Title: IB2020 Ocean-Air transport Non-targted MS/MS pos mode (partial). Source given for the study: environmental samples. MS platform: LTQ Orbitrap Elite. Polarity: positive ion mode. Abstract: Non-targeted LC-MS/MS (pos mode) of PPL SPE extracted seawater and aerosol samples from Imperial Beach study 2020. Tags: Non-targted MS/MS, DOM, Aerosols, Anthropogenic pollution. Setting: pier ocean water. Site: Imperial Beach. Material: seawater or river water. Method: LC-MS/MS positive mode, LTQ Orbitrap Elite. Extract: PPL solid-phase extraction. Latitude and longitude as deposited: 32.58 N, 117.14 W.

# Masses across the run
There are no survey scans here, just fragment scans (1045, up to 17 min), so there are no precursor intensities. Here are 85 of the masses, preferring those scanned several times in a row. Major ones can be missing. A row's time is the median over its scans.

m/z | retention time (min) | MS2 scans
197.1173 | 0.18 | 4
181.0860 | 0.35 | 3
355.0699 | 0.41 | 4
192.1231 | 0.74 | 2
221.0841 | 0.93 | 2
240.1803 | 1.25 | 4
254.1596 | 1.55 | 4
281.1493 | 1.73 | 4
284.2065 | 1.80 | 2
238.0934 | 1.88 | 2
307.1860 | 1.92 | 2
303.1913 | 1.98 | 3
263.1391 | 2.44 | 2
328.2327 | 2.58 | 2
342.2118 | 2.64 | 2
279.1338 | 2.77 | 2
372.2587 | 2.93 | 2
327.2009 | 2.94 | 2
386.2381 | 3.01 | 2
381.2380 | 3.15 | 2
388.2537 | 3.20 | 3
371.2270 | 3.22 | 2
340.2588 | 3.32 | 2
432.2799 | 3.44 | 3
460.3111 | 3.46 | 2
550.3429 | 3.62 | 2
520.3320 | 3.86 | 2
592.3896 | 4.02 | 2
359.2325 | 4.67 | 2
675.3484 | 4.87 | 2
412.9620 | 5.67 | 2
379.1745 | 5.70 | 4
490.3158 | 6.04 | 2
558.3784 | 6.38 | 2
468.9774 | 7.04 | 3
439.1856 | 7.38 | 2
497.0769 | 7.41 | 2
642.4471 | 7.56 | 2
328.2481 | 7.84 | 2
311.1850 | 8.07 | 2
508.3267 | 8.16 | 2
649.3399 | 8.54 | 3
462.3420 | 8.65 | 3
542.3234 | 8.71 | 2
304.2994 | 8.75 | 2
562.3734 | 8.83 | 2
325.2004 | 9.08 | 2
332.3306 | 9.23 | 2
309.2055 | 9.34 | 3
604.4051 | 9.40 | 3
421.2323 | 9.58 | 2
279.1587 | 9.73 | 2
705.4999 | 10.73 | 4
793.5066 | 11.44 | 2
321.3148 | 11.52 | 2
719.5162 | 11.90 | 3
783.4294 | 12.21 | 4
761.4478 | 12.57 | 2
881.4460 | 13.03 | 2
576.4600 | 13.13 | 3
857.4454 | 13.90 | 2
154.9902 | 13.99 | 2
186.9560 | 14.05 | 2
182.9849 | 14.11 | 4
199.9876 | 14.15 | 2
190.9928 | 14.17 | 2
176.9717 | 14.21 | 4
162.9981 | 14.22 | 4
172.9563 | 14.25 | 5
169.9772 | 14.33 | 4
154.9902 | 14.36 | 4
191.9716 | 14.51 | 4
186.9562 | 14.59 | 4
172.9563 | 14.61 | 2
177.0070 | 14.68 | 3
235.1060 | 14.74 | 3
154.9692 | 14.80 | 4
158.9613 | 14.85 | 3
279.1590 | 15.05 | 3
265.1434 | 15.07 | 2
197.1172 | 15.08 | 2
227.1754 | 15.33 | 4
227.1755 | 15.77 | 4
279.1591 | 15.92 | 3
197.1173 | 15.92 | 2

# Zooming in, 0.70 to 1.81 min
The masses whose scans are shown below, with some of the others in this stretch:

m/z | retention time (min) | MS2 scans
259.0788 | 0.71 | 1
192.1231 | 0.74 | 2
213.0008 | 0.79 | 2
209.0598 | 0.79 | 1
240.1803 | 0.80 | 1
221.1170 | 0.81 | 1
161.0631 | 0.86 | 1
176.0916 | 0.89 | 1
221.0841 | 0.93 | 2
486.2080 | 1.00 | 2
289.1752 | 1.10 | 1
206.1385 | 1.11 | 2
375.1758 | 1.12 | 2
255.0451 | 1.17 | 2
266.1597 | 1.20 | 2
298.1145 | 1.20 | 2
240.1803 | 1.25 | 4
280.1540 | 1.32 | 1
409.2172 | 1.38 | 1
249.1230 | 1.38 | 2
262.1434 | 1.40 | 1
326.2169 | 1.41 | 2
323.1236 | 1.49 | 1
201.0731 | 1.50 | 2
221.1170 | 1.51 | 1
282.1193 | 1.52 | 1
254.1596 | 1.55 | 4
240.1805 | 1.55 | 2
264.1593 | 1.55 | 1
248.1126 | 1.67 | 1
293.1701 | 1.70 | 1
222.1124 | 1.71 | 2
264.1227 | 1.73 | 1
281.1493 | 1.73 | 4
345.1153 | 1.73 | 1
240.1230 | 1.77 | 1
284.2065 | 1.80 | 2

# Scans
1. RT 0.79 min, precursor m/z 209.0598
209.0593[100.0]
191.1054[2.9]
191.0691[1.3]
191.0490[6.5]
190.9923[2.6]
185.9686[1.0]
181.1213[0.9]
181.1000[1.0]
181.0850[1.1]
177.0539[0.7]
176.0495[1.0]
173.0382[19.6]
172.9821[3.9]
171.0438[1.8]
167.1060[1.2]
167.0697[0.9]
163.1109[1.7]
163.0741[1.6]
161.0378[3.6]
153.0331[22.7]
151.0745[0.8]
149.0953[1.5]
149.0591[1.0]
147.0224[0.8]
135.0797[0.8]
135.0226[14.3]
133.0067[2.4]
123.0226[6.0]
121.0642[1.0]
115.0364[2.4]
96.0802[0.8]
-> Precursor loses H2O to 191.0490, 2 H2O to 173.0382. Ranked ion formulas (unconfirmed): C14H9O2+, score 0.92.

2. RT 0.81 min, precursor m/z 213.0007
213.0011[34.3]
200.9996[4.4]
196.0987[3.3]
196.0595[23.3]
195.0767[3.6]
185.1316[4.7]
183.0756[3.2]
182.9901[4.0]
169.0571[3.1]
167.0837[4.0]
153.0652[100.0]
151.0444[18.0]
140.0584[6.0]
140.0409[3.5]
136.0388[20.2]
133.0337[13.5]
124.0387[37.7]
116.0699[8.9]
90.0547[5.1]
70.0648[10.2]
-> Precursor loses HPO3 to 133.0337.

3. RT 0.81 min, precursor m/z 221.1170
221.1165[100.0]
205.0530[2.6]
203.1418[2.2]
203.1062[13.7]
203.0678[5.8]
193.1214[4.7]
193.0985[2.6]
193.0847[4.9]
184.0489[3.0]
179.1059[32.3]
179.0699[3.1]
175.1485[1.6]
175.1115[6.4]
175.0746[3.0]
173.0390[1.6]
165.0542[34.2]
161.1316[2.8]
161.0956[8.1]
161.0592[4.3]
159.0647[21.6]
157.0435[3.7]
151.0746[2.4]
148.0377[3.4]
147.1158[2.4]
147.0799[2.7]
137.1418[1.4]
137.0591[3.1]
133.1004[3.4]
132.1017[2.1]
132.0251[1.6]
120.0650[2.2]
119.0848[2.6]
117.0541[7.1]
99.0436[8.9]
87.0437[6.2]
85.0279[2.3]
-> Composition C13H17O3+; not identified further.
Peaks:
  85.0279 C4H5O2+
  87.0437 C4H7O2+
  99.0436 C5H7O2+
  117.0541 C5H9O3+
  119.0848 C9H11+
  133.1004 C10H13+
  137.0591 C8H9O2+
  147.0799 C10H11O+
  147.1158 C11H15+
  151.0746 C9H11O2+
  161.0592 C10H9O2+
  161.0956 C11H13O+
  165.0542 C9H9O3+
  175.0746 C11H11O2+
  175.1115 C12H15O+
  179.0699 C10H11O3+
  179.1059 C11H15O2+
  193.0847 C11H13O3+
  193.1214 C12H17O2+
  203.1062 C13H15O2+
  221.1165 precursor

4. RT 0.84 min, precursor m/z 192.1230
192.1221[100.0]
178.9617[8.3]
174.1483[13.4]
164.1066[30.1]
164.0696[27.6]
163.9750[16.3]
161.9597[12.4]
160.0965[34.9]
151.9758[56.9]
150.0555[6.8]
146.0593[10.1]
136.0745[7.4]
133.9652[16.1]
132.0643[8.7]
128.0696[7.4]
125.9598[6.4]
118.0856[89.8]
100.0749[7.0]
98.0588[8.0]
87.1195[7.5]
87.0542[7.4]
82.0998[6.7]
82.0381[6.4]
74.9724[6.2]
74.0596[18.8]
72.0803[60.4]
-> Composition C8H18NO4+; not identified further.
Peaks:
  72.0803 C4H10N+
  74.0596 C3H8NO+
  98.0588 C5H8NO+
  100.0749 C5H10NO+
  118.0856 C5H12NO2+
  128.0696 C6H10NO2+
  132.0643 C5H10NO3+
  160.0965 C7H14NO3+
  192.1221 precursor
Possible structures for C8H17NO4 [M+H]+ (probability):
  CC(C)C(NC(C)C(O)O)C(=O)O (39%)
  CCCC(NC(C)C(O)O)C(=O)O (in silico) (3%)
  other (58%)

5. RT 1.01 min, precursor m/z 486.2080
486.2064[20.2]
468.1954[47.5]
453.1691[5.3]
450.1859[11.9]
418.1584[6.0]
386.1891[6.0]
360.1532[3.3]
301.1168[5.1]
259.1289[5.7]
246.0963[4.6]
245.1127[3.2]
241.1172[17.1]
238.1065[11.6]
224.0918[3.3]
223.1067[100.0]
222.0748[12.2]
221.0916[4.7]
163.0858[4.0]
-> Ion formula probably C21H32N3O10+.
Peaks:
  221.0916 C11H13N2O3+
  222.0748 C11H12NO4+
  223.1067 C11H15N2O3+
  238.1065 C12H16NO4+
  241.1172 C11H17N2O4+
  246.0963 C10H16NO6+
  386.1891 C17H28N3O7+
  418.1584 C20H24N3O7+
  450.1859 C21H28N3O8+
  468.1954 C21H30N3O9+
  486.2064 precursor

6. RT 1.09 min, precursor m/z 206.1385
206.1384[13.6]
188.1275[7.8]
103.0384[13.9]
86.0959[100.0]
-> Composition C9H20NO4+; not identified further. Likely class: Carboxylic acids and derivatives.
Peaks:
  86.0959 C5H12N+
  103.0384 C4H7O3+
  188.1275 C9H18NO3+
  206.1384 precursor

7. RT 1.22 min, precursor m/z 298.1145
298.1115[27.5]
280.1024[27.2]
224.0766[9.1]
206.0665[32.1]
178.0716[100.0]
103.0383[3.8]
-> Composition C11H16N5O5+; not identified further.
Peaks:
  178.0716 C7H8N5O+
  206.0665 C8H8N5O2+
  224.0766 C8H10N5O3+
  280.1024 C11H14N5O4+
  298.1115 precursor

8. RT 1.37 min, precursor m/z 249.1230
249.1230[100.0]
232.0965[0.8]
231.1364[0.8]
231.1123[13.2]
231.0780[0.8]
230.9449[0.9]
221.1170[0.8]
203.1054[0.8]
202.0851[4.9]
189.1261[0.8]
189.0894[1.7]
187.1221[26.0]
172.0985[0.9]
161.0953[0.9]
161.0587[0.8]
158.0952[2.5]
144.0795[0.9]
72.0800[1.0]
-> Composition C13H17N2O3+; not identified further.
Peaks:
  158.0952 C11H12N+
  187.1221 C12H15N2+
  189.0894 C12H13O2+
  202.0851 C12H12NO2+
  231.1123 C13H15N2O2+
  249.1230 precursor

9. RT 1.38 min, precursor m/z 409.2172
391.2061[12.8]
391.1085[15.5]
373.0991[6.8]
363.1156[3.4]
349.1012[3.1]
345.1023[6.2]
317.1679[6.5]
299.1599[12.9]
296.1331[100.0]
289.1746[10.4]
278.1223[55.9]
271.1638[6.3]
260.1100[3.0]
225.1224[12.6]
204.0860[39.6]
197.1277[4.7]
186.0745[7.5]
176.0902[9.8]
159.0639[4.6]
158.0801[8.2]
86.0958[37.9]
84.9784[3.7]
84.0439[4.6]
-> Likely formula C17H32N2O9 ([M+H]+, ion C17H33N2O9+). Likely class: Carboxylic acids and derivatives.
Peaks:
  84.0439 C4H6NO+
  86.0958 C5H12N+
  158.0801 C7H12NO3+
  159.0639 C7H11O4+
  176.0902 C7H14NO4+
  186.0745 C8H12NO4+
  197.1277 C10H17N2O2+
  204.0860 C8H14NO5+
  271.1638 C13H23N2O4+
  278.1223 C11H20NO7+
  289.1746 C13H25N2O5+
  296.1331 C11H22NO8+
  391.2061 C17H31N2O8+
Possible structures for C17H32N2O9 [M+H]+ (probability):
  CCC(C)C(N)C(=O)NC(CCC(=O)OCC(O)CO)C(=O)OCC(O)CO (in silico) (9%)
  CC(C)CC(N)C(=O)NC(CCC(=O)OCC(O)CO)C(=O)OCC(O)CO (in silico) (6%)
  other (85%)

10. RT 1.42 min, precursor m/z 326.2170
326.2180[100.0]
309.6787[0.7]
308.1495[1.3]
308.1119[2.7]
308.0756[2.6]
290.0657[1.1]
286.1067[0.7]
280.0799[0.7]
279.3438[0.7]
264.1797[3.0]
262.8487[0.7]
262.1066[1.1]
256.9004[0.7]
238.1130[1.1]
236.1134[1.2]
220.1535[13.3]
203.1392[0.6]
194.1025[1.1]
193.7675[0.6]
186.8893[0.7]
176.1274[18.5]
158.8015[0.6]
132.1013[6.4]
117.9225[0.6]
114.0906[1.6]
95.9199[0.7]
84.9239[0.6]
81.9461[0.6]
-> Ranked ion formulas (unconfirmed): C14H32NO7+, score 0.53. If C14H32NO7+: peaks explained: 264.1797 C12H26NO5+, 220.1535 C10H22NO4+, 176.1274 C8H18NO3+.

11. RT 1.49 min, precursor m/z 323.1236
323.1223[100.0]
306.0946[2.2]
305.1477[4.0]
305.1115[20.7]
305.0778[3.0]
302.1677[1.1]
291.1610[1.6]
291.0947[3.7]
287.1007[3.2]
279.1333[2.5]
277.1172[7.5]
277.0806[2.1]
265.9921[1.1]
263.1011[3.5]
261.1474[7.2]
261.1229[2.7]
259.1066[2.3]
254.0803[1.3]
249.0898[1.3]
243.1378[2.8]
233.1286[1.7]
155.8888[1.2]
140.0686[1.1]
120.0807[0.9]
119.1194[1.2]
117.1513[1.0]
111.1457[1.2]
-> Composition C15H19N2O6+; not identified further.
Peaks:
  120.0807 C8H10N+
  259.1066 C14H15N2O3+
  261.1229 C14H17N2O3+
  263.1011 C13H15N2O4+
  277.0806 C13H13N2O5+
  277.1172 C14H17N2O4+
  279.1333 C14H19N2O4+
  287.1007 C15H15N2O4+
  305.1115 C15H17N2O5+
  323.1223 precursor

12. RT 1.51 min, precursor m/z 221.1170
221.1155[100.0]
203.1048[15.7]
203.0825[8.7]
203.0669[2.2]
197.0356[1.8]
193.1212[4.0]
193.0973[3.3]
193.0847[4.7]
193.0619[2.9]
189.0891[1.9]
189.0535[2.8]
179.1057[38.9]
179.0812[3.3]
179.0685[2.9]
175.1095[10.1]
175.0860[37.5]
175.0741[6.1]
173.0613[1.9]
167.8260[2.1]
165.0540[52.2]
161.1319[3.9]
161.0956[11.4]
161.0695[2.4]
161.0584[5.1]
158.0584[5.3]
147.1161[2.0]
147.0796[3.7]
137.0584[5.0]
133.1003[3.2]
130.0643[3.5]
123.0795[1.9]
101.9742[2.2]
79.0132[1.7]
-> Ion formula probably C13H17O3+.
Peaks:
  133.1003 C10H13+
  137.0584 C8H9O2+
  147.0796 C10H11O+
  161.0584 C10H9O2+
  161.0956 C11H13O+
  165.0540 C9H9O3+
  175.0741 C11H11O2+
  179.0685 C10H11O3+
  179.1057 C11H15O2+
  193.0847 C11H13O3+
  193.1212 C12H17O2+
  203.1048 C13H15O2+
  221.1155 precursor

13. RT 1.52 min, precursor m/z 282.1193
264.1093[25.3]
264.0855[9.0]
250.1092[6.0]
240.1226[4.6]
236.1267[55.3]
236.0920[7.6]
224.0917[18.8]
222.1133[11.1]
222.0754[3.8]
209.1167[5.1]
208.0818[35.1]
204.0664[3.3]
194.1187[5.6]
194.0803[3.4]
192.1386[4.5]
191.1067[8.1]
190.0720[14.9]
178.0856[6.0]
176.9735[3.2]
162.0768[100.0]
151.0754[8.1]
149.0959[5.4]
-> Composition C11H16N5O4+; not identified further.
Peaks:
  162.0768 C7H8N5+
  190.0720 C8H8N5O+
  208.0818 C8H10N5O2+

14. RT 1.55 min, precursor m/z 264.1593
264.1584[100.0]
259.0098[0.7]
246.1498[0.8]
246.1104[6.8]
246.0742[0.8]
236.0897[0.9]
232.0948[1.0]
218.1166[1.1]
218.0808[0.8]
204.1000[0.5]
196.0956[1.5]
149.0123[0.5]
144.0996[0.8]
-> Ion formula probably C15H22NO3+. The call may need more than this one scan.

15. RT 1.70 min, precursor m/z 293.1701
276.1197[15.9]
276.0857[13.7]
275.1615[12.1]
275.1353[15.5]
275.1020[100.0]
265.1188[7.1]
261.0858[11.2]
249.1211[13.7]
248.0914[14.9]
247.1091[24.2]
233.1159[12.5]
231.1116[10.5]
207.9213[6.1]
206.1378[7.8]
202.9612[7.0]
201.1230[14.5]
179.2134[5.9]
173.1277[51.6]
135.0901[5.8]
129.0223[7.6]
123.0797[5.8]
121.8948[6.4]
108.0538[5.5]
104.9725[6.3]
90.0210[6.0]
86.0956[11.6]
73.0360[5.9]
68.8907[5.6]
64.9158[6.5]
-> Composition C12H25N2O6+; not identified further. This scan alone may not settle the call.

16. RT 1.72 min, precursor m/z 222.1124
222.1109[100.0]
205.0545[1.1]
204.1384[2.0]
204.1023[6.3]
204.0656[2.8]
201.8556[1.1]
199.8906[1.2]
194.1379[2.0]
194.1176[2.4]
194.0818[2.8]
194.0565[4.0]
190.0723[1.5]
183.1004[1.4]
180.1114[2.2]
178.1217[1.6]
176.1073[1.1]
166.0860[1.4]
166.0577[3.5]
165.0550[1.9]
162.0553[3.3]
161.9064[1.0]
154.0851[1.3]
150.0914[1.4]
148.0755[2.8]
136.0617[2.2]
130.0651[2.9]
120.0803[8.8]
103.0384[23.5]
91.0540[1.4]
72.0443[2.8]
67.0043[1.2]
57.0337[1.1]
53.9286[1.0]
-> Composition C12H16NO3+; not identified further. This scan alone may not settle the call.
Peaks:
  57.0337 C3H5O+
  72.0443 C3H6NO+
  91.0540 C7H7+
  103.0384 C4H7O3+
  120.0803 C8H10N+
  130.0651 C9H8N+
  148.0755 C9H10NO+
  150.0914 C9H12NO+
  154.0851 C8H12NO2+
  166.0860 C9H12NO2+
  178.1217 C11H16NO+
  183.1004 C10H15O3+
  194.1176 C11H16NO2+
  222.1109 precursor
Possible structures for C12H15NO3 [M+H]+ (probability):
  3-phenyl-2-(propanoylamino)propanoic acid, CCC(=O)NC(Cc1ccccc1)C(=O)O (17%)
  other (83%)

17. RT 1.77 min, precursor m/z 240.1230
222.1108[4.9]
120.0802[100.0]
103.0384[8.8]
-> Likely formula C12H17NO4 ([M+H]+, ion C12H18NO4+).
Peaks:
  103.0384 C4H7O3+
  120.0802 C8H10N+
  222.1108 C12H16NO3+
Possible structures for C12H17NO4 [M+H]+ (probability):
  2,3-dihydroxypropyl (2S)-2-amino-3-phenylpropanoate, NC(Cc1ccccc1)C(=O)OCC(O)CO (42%)
  NC(Cc1ccccc1)C(=O)OC(CO)CO (in silico) (4%)
  other (54%)

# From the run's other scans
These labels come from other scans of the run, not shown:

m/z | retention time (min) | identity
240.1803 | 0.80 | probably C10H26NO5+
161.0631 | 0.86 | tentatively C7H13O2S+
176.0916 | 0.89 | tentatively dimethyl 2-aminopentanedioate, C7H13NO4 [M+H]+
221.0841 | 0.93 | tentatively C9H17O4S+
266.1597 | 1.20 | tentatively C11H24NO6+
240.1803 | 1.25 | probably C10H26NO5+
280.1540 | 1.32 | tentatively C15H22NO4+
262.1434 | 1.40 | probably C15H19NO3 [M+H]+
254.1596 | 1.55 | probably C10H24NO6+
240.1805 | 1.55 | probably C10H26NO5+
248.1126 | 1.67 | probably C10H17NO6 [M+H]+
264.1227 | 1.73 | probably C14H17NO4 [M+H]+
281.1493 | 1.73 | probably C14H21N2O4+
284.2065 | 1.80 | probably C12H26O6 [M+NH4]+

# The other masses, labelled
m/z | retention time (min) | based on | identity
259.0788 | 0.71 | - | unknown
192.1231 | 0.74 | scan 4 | C8H18NO4+
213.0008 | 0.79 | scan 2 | unknown
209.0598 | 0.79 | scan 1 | unknown
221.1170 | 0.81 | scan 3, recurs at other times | C13H17O3+ (perhaps background, or a peak's tail)
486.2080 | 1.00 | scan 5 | tentatively C21H32N3O10+
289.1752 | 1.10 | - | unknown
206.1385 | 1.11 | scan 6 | C9H20NO4+
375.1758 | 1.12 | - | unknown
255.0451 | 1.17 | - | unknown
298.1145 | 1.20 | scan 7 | C11H16N5O5+
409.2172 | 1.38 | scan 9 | probably C17H32N2O9 [M+H]+
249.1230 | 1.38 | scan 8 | C13H17N2O3+
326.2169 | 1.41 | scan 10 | unknown
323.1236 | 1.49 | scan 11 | C15H19N2O6+
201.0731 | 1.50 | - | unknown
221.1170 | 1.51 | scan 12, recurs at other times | tentatively C13H17O3+ (perhaps background, or a peak's tail)
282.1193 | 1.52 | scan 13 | C11H16N5O4+
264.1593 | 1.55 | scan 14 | tentatively C15H22NO3+
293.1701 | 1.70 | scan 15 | probably C12H25N2O6+
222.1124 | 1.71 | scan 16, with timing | probably [M+H-H2O]+ of the molecule that gives 240.1230 (C12H17NO4)
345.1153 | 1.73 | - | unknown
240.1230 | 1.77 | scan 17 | probably C12H17NO4 [M+H]+

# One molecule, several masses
- At 1.77 min, 2 masses probably come from one molecule, C12H17NO4: 240.1230 [M+H]+ and 222.1124 [M+H-H2O]+.